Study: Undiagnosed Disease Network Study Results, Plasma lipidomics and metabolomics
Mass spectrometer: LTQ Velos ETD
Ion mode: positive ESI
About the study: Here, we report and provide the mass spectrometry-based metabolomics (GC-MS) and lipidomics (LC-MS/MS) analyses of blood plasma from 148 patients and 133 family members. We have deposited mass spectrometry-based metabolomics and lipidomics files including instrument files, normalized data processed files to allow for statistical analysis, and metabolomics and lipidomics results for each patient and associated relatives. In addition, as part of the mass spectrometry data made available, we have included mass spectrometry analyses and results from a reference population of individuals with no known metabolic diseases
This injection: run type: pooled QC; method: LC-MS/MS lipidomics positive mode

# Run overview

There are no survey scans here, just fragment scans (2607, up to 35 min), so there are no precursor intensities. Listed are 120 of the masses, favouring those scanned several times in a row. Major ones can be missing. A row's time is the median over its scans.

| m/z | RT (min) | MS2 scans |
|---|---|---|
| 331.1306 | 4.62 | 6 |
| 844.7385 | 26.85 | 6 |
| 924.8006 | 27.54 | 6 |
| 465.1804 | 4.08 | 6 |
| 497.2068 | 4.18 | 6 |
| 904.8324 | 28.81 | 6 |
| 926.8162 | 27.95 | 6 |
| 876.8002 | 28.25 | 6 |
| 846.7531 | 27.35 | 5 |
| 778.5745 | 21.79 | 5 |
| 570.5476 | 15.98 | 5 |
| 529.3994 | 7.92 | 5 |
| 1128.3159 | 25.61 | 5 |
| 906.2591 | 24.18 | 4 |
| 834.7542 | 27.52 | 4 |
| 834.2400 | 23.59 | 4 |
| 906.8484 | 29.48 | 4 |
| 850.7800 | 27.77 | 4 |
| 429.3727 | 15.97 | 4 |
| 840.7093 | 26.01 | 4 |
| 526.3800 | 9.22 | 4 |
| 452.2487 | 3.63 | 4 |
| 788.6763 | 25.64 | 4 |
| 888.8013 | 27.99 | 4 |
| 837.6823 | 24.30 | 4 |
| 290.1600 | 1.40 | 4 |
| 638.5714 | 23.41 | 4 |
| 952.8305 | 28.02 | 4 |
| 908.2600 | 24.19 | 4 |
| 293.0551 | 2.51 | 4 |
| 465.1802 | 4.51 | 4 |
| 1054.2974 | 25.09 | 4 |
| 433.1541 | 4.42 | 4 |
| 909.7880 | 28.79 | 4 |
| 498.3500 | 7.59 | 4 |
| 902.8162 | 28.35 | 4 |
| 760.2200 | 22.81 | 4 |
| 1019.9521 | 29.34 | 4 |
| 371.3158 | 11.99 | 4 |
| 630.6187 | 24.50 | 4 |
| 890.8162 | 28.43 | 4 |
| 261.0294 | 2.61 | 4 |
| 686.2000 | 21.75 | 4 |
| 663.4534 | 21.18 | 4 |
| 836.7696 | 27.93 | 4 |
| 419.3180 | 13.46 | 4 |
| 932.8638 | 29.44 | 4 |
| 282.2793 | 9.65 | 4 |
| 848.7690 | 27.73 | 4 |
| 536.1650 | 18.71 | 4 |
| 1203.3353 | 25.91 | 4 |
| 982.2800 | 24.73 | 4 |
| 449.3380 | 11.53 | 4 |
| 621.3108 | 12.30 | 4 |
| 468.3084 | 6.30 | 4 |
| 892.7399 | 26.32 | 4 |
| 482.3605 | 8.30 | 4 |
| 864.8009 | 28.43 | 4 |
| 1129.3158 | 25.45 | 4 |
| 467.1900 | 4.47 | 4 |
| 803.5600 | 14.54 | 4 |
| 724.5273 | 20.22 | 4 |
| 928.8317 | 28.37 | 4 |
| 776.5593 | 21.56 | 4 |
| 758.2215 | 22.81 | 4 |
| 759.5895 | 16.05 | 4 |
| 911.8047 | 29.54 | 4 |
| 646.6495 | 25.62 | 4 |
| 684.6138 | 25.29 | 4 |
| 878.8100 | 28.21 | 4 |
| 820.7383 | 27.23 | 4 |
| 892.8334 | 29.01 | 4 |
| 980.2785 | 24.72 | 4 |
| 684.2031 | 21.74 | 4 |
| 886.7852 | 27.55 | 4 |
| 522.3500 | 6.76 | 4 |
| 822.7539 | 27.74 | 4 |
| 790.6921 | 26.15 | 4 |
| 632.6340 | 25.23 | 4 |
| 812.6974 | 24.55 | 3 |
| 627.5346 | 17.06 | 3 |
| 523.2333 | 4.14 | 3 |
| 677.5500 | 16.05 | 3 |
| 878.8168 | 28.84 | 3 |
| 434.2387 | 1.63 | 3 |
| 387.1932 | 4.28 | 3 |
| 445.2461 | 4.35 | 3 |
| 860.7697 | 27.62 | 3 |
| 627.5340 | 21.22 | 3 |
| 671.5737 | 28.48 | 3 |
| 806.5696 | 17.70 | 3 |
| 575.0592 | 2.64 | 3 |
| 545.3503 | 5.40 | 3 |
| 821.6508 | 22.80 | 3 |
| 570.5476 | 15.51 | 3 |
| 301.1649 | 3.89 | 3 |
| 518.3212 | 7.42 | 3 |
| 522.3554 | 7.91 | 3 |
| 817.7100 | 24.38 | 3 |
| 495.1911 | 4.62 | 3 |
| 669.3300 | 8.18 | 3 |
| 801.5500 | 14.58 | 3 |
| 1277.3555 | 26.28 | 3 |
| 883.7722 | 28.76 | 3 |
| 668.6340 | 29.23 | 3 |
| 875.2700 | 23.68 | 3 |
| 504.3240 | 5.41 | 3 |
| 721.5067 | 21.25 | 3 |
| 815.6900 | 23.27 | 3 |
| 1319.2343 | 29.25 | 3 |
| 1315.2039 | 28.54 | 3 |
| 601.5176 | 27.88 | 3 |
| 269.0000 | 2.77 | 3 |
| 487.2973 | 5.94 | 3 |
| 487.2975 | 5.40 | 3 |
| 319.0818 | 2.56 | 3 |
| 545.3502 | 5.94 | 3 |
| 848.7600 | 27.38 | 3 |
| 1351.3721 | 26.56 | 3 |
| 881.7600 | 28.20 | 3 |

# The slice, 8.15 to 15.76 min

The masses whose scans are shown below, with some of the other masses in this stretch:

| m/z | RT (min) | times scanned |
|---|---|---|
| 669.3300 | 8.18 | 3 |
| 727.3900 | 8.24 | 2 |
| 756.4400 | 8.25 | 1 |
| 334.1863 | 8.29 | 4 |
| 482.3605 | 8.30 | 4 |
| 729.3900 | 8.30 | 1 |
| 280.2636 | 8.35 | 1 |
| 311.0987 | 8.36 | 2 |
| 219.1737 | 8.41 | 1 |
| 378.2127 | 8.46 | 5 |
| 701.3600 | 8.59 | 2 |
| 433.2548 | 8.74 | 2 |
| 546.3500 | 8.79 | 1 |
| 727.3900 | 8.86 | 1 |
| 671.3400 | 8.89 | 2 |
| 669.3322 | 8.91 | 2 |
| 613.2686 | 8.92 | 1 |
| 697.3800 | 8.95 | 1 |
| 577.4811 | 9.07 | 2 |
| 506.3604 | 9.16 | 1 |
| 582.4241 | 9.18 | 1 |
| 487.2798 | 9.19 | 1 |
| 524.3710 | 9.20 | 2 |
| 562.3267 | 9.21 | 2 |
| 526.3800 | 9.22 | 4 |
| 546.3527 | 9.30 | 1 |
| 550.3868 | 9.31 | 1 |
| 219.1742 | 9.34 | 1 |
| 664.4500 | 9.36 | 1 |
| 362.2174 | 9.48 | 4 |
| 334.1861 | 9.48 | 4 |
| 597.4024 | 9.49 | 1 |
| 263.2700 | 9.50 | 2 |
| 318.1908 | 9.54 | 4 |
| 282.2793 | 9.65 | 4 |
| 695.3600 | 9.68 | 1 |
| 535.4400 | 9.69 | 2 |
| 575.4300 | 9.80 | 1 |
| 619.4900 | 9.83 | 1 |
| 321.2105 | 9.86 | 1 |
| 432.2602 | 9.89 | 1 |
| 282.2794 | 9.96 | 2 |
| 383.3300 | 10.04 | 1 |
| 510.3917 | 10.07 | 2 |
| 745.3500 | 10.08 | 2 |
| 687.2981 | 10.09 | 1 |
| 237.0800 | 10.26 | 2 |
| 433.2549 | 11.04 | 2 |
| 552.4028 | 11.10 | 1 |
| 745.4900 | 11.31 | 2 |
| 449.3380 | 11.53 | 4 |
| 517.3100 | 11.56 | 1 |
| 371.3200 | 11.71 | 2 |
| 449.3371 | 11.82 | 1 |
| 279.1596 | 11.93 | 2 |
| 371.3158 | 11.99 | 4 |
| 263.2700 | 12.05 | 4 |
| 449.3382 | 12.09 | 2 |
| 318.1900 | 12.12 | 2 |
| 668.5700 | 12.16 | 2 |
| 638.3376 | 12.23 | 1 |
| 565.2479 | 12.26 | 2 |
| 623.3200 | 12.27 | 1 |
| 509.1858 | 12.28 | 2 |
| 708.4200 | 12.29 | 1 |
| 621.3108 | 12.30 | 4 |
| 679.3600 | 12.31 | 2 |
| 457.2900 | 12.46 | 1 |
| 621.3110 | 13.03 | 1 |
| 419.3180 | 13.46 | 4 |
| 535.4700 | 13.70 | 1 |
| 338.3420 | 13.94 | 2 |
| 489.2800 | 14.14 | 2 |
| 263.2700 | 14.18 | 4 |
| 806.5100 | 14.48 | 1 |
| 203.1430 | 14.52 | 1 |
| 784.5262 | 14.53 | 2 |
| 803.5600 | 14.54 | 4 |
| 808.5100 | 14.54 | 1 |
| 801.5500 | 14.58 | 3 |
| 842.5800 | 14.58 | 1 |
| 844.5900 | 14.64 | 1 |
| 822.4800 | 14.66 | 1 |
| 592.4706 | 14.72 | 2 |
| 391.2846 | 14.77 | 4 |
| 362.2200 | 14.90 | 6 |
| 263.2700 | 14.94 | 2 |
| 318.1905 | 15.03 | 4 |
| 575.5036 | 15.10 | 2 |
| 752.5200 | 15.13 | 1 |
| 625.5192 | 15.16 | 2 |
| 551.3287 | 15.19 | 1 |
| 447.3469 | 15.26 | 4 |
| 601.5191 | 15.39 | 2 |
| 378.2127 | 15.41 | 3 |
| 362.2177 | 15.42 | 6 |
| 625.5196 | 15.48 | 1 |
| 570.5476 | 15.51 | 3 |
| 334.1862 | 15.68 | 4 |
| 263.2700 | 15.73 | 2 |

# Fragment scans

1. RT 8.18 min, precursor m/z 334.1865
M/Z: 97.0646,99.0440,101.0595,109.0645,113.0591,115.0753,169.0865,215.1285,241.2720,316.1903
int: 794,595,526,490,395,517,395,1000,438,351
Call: Tentative composition C15H28NO7+. The call may need more than this one scan.
Peak assignments:
  97.0646 = C6H9O+
  99.0440 = C5H7O2+
  101.0595 = C5H9O2+
  109.0645 = C7H9O+
  113.0591 = C6H9O2+
  115.0753 = C6H11O2+
  169.0865 = C9H13O3+
  215.1285 = C11H19O4+

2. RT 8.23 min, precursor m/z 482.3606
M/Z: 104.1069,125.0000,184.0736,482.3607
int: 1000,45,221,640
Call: Probably LPC O-16:0, C24H52NO6P, as [M+H]+.
Peak assignments:
  104.1069 = C5H14NO+
  125.0000 = C2H6O4P+
  184.0736 = C5H15NO4P+
  482.3607 = C24H53NO6P+ precursor

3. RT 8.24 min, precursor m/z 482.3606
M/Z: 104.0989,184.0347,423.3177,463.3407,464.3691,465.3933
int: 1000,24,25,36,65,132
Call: The ion is C24H53NO6P+. This scan alone may not settle the call. Some main peaks are unassigned, so the spectrum may be mixed.

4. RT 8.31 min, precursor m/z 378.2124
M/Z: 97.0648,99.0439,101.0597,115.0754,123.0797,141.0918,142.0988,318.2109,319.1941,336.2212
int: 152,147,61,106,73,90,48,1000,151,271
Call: Tentative composition C17H32NO8+. The call may need more than this one scan.

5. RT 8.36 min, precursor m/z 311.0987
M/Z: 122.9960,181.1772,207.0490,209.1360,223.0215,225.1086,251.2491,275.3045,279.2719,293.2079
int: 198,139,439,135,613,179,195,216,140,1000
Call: Reads as siloxane background ion. This scan alone may not settle the call.

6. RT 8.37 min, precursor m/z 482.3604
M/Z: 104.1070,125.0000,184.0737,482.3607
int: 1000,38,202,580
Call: Probably LPC O-16:0, C24H52NO6P, as [M+H]+.
Peak assignments:
  104.1070 = C5H14NO+
  184.0737 = C5H15NO4P+
  482.3607 = C24H53NO6P+ precursor

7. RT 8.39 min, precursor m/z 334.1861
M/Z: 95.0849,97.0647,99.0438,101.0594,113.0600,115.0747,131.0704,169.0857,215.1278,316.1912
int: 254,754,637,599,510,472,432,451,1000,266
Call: Tentative composition C15H28NO7+. The call may need more than this one scan.
Peak assignments:
  95.0849 = C7H11+
  97.0647 = C6H9O+
  99.0438 = C5H7O2+
  101.0594 = C5H9O2+
  113.0600 = C6H9O2+
  115.0747 = C6H11O2+
  131.0704 = C6H11O3+
  169.0857 = C9H13O3+
  215.1278 = C11H19O4+

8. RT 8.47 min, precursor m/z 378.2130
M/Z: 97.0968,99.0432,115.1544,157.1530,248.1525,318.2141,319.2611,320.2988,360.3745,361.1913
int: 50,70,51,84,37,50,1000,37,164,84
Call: Tentative composition C17H32NO8+. This scan alone may not settle the call. Some main peaks are unassigned, so the spectrum may be mixed.

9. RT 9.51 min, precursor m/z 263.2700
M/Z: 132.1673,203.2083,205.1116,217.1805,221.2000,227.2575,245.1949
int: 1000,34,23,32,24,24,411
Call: Tentative composition C14H35N2O2+. This scan alone may not settle the call. Some main peaks are unassigned, so the spectrum may be mixed.

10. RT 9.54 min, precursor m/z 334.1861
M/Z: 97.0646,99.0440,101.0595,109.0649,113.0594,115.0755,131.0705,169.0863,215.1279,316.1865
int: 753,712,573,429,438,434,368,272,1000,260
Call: Tentative composition C15H28NO7+. The call may need more than this one scan.
Peak assignments:
  97.0646 = C6H9O+
  99.0440 = C5H7O2+
  101.0595 = C5H9O2+
  109.0649 = C7H9O+
  113.0594 = C6H9O2+
  115.0755 = C6H11O2+
  131.0705 = C6H11O3+
  169.0863 = C9H13O3+
  215.1279 = C11H19O4+

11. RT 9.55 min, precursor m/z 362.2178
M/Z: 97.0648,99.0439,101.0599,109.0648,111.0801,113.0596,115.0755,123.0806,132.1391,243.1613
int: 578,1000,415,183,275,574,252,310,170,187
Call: C17H32NO7+; most likely C17H28O7 as [M+NH4]+. No structure assigned.
Peak assignments:
  97.0648 = C6H9O+
  99.0439 = C5H7O2+
  101.0599 = C5H9O2+
  109.0648 = C7H9O+
  111.0801 = C7H11O+
  113.0596 = C6H9O2+
  115.0755 = C6H11O2+
  123.0806 = C8H11O+
  243.1613 = C16H21NO+•

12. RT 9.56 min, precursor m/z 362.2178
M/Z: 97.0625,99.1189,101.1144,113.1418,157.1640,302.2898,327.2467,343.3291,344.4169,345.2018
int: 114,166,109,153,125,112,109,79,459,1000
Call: The ion is C17H32NO7+. This scan alone may not settle the call.

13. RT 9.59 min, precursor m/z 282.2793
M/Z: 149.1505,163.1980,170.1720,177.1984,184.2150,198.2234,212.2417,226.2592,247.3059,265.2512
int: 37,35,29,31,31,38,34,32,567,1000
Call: Tentative composition C18H36NO+.

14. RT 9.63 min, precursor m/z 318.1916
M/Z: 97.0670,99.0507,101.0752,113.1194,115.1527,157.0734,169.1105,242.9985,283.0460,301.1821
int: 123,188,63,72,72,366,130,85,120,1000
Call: The ion is C15H28NO6+. This scan alone may not settle the call. Some main peaks are unassigned, so the spectrum may be mixed.

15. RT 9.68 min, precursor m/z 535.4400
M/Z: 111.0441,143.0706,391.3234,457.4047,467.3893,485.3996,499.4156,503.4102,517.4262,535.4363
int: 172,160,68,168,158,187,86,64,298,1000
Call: By mass alone: 143.0706 C7H11O3+, 111.0441 C6H7O2+. No confident formula. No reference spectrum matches.

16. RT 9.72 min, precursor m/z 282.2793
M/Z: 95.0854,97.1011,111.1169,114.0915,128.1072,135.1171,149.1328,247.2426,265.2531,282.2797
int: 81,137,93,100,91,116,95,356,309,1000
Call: Tentatively the lipid FA 18:1 amide (C18H35NO, [M+H]+).
Peak assignments:
  95.0854 = C7H11+
  97.1011 = C7H13+
  111.1169 = C8H15+
  114.0915 = C6H12NO+
  128.1072 = C7H14NO+
  135.1171 = C10H15+
  149.1328 = C11H17+
  247.2426 = C18H31+ loss of H2O + NH3
  265.2531 = C18H33O+ loss of NH3
  282.2797 = C18H36NO+ precursor

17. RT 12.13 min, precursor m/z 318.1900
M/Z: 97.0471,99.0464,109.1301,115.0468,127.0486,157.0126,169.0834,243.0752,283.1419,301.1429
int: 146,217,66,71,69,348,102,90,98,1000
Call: The ion is C15H28NO6+. This scan alone may not settle the call. Some main peaks are unassigned, so the spectrum may be mixed.

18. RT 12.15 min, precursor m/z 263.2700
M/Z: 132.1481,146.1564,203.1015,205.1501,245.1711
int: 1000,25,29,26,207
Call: Tentative composition C14H35N2O2+. This scan alone may not settle the call. Some main peaks are unassigned, so the spectrum may be mixed.

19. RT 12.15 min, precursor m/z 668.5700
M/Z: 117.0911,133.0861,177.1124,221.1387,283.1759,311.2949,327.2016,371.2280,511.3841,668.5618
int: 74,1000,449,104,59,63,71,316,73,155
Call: By mass alone: 133.0861 C6H13O3+, 117.0911 C6H13O2+. Often a marker: 133.0861 (polyethylene glycol unit); isomers are possible. No confident formula. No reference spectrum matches.

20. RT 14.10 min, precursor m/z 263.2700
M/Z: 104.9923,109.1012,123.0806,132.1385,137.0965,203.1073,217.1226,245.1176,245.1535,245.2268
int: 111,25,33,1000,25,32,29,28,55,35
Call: Tentative composition C14H35N2O2+.
Peak assignments:
  132.1385 = C7H18NO+

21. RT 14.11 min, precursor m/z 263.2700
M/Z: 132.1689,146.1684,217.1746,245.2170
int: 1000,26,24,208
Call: Tentative composition C14H35N2O2+. This scan alone may not settle the call. Some main peaks are unassigned, so the spectrum may be mixed.

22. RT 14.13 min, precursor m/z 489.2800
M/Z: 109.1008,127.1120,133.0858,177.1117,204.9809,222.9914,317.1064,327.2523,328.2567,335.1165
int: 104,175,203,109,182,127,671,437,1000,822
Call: By mass alone: 127.1120 C8H15O+, 109.1008 C8H13+. No confident formula. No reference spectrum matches.

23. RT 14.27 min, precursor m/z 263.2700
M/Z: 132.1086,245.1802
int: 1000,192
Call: Tentative composition C14H35N2O2+. This scan alone may not settle the call. Some main peaks are unassigned, so the spectrum may be mixed.

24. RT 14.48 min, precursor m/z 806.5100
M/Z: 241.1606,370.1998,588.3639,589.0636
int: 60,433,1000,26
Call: C48H69N3NaO6+; most likely C48H69N3O6 as [M+Na]+. No structure assigned. Likely class: Benzene and substituted derivatives. This scan alone may not settle the call.
Peak assignments:
  370.1998 = C20H29NNaO4+
  588.3639 = C35H51NNaO5+

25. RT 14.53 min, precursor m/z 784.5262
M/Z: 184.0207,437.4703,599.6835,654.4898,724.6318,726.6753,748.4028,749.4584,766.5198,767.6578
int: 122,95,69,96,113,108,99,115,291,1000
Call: Elutes with scan 24, and the two masses fit one molecule, C48H69N3O6, as [M+Na]+ there and [M+H]+ here. Without that clue: Tentative composition C46H75NO7P+. This scan alone may not settle the call.

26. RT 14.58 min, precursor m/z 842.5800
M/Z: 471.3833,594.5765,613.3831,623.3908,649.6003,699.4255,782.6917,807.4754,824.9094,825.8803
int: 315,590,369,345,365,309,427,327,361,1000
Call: Tentative composition C50H76N5O6+. Another ion of the same compound would help confirm this.

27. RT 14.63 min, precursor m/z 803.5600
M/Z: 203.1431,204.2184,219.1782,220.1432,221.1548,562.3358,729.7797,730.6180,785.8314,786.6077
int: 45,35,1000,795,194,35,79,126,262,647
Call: Tentative composition C48H73N4O6+. What was isolated is the M+2 isotope of that ion.

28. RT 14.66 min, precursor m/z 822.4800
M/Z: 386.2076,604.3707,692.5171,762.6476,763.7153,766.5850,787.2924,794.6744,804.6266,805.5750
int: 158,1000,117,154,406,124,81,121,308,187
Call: Tentative composition C48H69KN3O6+. Another ion of the same compound would help confirm this.

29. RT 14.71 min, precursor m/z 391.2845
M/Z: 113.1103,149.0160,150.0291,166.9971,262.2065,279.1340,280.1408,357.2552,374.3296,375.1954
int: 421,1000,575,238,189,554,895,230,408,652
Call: Tentative composition C24H39O4+. This scan alone may not settle the call. Some main peaks are unassigned, so the spectrum may be mixed.

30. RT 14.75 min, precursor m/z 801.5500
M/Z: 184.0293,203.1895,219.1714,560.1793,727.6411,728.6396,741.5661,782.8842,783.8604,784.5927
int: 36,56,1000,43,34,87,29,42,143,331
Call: Tentatively Irganox 3114, CC(C)(C)c1cc(Cn2c(=O)n(Cc3cc(C(C)(C)C)c(O)c(C(C)(C)C)c3)c(=O)n(Cc3cc(C(C)(C)C)c(O)c(C(C)(C)C)c3)c2=O)cc(C(C)(C)C)c1O or a related isomer (C48H69N3O6, [M+NH4]+). This scan alone may not settle the call.
Candidates for C48H69N3O6 [M+NH4]+, with the chance of each:
  28% Irganox 3114, CC(C)(C)c1cc(Cn2c(=O)n(Cc3cc(C(C)(C)C)c(O)c(C(C)(C)C)c3)c(=O)n(Cc3cc(C(C)(C)C)c(O)c(C(C)(C)C)c3)c2=O)cc(C(C)(C)C)c1O
  72% none of these
Peak assignments:
  219.1714 = C10H23N2O3+

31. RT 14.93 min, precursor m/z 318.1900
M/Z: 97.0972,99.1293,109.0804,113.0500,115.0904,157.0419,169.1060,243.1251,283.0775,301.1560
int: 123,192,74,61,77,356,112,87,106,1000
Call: The ion is C15H28NO6+. This scan alone may not settle the call. Some main peaks are unassigned, so the spectrum may be mixed.

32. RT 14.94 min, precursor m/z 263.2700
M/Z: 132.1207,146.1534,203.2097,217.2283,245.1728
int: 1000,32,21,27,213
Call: Tentative composition C14H35N2O2+. This scan alone may not settle the call. Some main peaks are unassigned, so the spectrum may be mixed.

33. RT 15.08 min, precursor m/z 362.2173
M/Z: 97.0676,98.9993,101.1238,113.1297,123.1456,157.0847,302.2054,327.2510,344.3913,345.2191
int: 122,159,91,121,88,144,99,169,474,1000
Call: The ion is C17H32NO7+. This scan alone may not settle the call.

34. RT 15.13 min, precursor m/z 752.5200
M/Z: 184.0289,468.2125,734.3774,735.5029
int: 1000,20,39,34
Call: Tentative formulas, best first: C40H76NNaO8P+, score 0.47. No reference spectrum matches.

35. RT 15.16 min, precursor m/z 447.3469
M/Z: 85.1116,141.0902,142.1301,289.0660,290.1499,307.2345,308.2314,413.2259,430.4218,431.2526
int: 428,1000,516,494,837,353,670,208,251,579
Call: Tentative composition C28H47O4+. Some main peaks are unassigned, so the spectrum may be mixed.

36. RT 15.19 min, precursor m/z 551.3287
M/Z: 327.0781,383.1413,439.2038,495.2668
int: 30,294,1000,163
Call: Tentatively bis(2,4-ditert-butylphenyl) phenyl phosphate, CC(C)(C)c1ccc(OP(=O)(Oc2ccccc2)Oc2ccc(C(C)(C)C)cc2C(C)(C)C)c(C(C)(C)C)c1 (C34H47O4P, [M+H]+). Likely class: Organic phosphoric acids and derivatives.
Candidates for C34H47O4P [M+H]+, with the chance of each:
  55% bis(2,4-ditert-butylphenyl) phenyl phosphate, CC(C)(C)c1ccc(OP(=O)(Oc2ccccc2)Oc2ccc(C(C)(C)C)cc2C(C)(C)C)c(C(C)(C)C)c1
  45% none of these
Peak assignments:
  383.1413 = C22H24O4P+
  439.2038 = C26H32O4P+
  495.2668 = C30H40O4P+ loss of C4H8

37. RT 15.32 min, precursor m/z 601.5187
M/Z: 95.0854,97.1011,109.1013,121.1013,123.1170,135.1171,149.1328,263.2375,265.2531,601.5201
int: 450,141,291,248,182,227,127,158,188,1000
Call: C39H69O4+; most likely C39H70O5 as [M+H-H2O]+. No structure assigned.
Peak assignments:
  95.0854 = C7H11+
  97.1011 = C7H13+
  109.1013 = C8H13+
  121.1013 = C9H13+
  123.1170 = C9H15+
  135.1171 = C10H15+
  149.1328 = C11H17+
  263.2375 = C18H31O+
  265.2531 = C18H33O+
  601.5201 = C39H69O4+ precursor

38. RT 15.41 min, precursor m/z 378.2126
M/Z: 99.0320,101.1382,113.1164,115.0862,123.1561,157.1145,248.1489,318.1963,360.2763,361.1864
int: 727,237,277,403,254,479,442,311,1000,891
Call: Neutral losses: NH3 to 361.1864. By mass alone: 115.0862 C5H11N2O+. No confident formula. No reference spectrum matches.

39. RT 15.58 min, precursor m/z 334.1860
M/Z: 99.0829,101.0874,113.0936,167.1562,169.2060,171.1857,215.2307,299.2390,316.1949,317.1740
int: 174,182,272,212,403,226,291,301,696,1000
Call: By mass alone: 171.1857 C10H23N2+. No confident formula. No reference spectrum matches.

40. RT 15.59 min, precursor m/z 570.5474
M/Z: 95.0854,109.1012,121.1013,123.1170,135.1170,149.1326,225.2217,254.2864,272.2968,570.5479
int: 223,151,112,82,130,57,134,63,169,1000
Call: By mass alone: 149.1326 C11H17+, 135.1170 C10H15+, 123.1170 C9H15+, 121.1013 C9H13+, 109.1012 C8H13+, 95.0854 C7H11+. No confident formula. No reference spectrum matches.

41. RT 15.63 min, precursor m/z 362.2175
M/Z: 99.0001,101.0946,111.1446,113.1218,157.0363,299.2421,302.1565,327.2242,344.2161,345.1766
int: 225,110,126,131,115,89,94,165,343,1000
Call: The ion is C17H32NO7+. This scan alone may not settle the call.

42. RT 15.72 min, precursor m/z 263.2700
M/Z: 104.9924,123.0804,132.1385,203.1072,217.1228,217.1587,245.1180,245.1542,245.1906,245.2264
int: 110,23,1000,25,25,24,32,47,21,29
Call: Tentative composition C14H35N2O2+.
Peak assignments:
  132.1385 = C7H18NO+

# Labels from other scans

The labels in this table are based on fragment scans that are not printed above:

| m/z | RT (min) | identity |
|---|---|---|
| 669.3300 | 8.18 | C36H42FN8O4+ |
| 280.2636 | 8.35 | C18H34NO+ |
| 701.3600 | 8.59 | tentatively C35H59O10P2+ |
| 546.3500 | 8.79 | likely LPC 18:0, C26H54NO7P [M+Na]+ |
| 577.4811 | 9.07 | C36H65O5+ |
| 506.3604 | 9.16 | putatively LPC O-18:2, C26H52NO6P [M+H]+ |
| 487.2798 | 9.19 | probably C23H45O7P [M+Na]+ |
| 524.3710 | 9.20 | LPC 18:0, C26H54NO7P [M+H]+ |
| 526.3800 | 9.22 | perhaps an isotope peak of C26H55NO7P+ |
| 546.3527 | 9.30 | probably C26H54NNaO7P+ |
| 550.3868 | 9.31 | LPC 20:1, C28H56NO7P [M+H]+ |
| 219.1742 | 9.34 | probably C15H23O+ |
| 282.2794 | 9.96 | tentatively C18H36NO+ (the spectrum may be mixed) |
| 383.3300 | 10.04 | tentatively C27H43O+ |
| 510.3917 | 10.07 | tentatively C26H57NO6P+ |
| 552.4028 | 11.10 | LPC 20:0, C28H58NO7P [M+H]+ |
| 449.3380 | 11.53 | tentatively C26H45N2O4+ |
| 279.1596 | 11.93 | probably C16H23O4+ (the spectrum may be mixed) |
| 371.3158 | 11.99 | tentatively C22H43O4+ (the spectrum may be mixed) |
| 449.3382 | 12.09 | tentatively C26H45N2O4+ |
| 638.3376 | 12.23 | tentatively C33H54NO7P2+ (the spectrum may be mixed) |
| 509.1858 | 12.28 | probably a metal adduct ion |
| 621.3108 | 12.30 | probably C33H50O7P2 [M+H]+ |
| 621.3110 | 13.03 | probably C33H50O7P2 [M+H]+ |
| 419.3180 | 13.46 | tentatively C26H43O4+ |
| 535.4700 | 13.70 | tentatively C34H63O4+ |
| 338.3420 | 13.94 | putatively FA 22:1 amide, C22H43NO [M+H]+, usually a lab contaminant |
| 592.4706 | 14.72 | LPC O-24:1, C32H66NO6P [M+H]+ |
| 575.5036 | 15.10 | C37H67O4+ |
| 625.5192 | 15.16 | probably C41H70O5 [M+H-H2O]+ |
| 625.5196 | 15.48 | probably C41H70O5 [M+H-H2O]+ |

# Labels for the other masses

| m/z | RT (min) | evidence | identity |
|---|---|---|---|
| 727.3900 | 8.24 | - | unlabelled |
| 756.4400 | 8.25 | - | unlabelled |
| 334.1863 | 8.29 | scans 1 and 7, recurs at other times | tentatively C15H28NO7+ (perhaps background, or a peak's tail) |
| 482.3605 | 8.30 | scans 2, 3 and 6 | likely LPC O-16:0, C24H52NO6P [M+H]+ |
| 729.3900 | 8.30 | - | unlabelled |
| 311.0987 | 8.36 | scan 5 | probably a siloxane background ion |
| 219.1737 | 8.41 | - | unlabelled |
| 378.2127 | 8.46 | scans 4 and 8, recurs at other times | tentatively C17H32NO8+ (perhaps background, or a peak's tail) |
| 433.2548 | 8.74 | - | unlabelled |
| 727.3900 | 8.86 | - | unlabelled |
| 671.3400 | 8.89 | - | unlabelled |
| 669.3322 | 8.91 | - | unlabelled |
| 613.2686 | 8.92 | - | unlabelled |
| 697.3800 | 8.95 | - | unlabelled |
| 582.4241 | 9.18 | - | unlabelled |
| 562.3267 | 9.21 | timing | probably [M+K]+ of the molecule that gives 524.3710 (LPC 18:0) |
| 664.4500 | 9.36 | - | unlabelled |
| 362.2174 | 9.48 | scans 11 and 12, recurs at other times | probably C17H28O7 [M+NH4]+ (perhaps background, or a peak's tail) |
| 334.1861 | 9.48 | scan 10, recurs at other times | tentatively C15H28NO7+ (perhaps background, or a peak's tail) |
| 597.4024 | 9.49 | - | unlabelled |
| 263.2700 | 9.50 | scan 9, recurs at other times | tentatively C14H35N2O2+ (the spectrum may be mixed) (perhaps background, or a peak's tail) |
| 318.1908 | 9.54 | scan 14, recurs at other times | probably C15H28NO6+ (the spectrum may be mixed) (perhaps background, or a peak's tail) |
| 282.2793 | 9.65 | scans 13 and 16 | tentatively FA 18:1 amide, C18H35NO [M+H]+, usually a lab contaminant |
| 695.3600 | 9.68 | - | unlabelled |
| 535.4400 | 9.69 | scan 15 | unlabelled |
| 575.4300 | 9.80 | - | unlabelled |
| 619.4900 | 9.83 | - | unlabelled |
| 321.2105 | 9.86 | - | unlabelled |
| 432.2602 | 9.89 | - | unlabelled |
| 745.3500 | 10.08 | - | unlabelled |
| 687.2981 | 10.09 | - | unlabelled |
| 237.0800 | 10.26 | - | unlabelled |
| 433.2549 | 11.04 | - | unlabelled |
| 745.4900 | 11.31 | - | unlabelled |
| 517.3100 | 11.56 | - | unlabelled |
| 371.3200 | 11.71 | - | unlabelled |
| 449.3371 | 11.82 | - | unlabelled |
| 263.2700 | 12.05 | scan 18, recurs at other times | tentatively C14H35N2O2+ (the spectrum may be mixed) (perhaps background, or a peak's tail) |
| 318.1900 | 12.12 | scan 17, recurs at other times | probably C15H28NO6+ (the spectrum may be mixed) (perhaps background, or a peak's tail) |
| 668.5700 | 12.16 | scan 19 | unlabelled |
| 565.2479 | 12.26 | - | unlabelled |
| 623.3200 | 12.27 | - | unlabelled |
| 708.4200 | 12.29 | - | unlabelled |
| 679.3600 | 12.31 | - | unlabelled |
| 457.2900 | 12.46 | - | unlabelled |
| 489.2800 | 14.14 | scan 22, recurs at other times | unlabelled (perhaps background, or a peak's tail) |
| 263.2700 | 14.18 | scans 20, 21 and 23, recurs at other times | tentatively C14H35N2O2+ (perhaps background, or a peak's tail) |
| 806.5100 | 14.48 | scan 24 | probably C48H69N3O6 [M+Na]+ |
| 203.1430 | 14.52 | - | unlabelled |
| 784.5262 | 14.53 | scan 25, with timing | tentatively C46H75NO7P+, though it may just be [M+H]+ of the molecule that gives 806.5100 (C48H69N3O6) |
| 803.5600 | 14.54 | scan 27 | perhaps an isotope peak of C48H73N4O6+ |
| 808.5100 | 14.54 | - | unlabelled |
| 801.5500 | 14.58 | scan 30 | tentatively Irganox 3114 or an isomer, C48H69N3O6 [M+NH4]+, usually a lab contaminant |
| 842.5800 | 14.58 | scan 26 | tentatively C50H76N5O6+ |
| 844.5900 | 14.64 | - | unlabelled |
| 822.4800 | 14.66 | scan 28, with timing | probably [M+K]+ of the molecule that gives 801.5500 (tentatively Irganox 3114 or an isomer), usually a lab contaminant |
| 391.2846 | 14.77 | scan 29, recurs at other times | tentatively C24H39O4+ (the spectrum may be mixed) (perhaps background, or a peak's tail) |
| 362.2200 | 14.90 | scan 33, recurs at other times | probably C17H32NO7+ (perhaps background, or a peak's tail) |
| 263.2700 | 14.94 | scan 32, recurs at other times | tentatively C14H35N2O2+ (the spectrum may be mixed) (perhaps background, or a peak's tail) |
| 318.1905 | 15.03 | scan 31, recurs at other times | probably C15H28NO6+ (the spectrum may be mixed) (perhaps background, or a peak's tail) |
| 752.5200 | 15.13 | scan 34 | unlabelled |
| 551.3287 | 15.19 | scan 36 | tentatively bis(2,4-ditert-butylphenyl) phenyl phosphate, C34H47O4P [M+H]+, usually a lab contaminant |
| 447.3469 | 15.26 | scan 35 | tentatively C28H47O4+ (the spectrum may be mixed) |
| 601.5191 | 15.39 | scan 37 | probably C39H70O5 [M+H-H2O]+ |
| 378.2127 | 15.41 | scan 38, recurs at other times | unlabelled (perhaps background, or a peak's tail) |
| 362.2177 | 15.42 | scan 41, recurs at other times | probably C17H32NO7+ (perhaps background, or a peak's tail) |
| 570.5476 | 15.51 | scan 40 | unlabelled |
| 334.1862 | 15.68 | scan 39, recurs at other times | unlabelled (perhaps background, or a peak's tail) |
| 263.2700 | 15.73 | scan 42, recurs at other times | tentatively C14H35N2O2+ (perhaps background, or a peak's tail) |

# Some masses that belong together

- At 9.20 min, 2 masses probably come from one molecule, LPC 18:0 (C26H54NO7P): 524.3710 [M+H]+ and 562.3267 [M+K]+.
- At 14.58 min, 2 masses probably come from one molecule, tentatively Irganox 3114 or an isomer (C48H69N3O6), usually a lab contaminant: 801.5500 [M+NH4]+ and 822.4800 [M+K]+.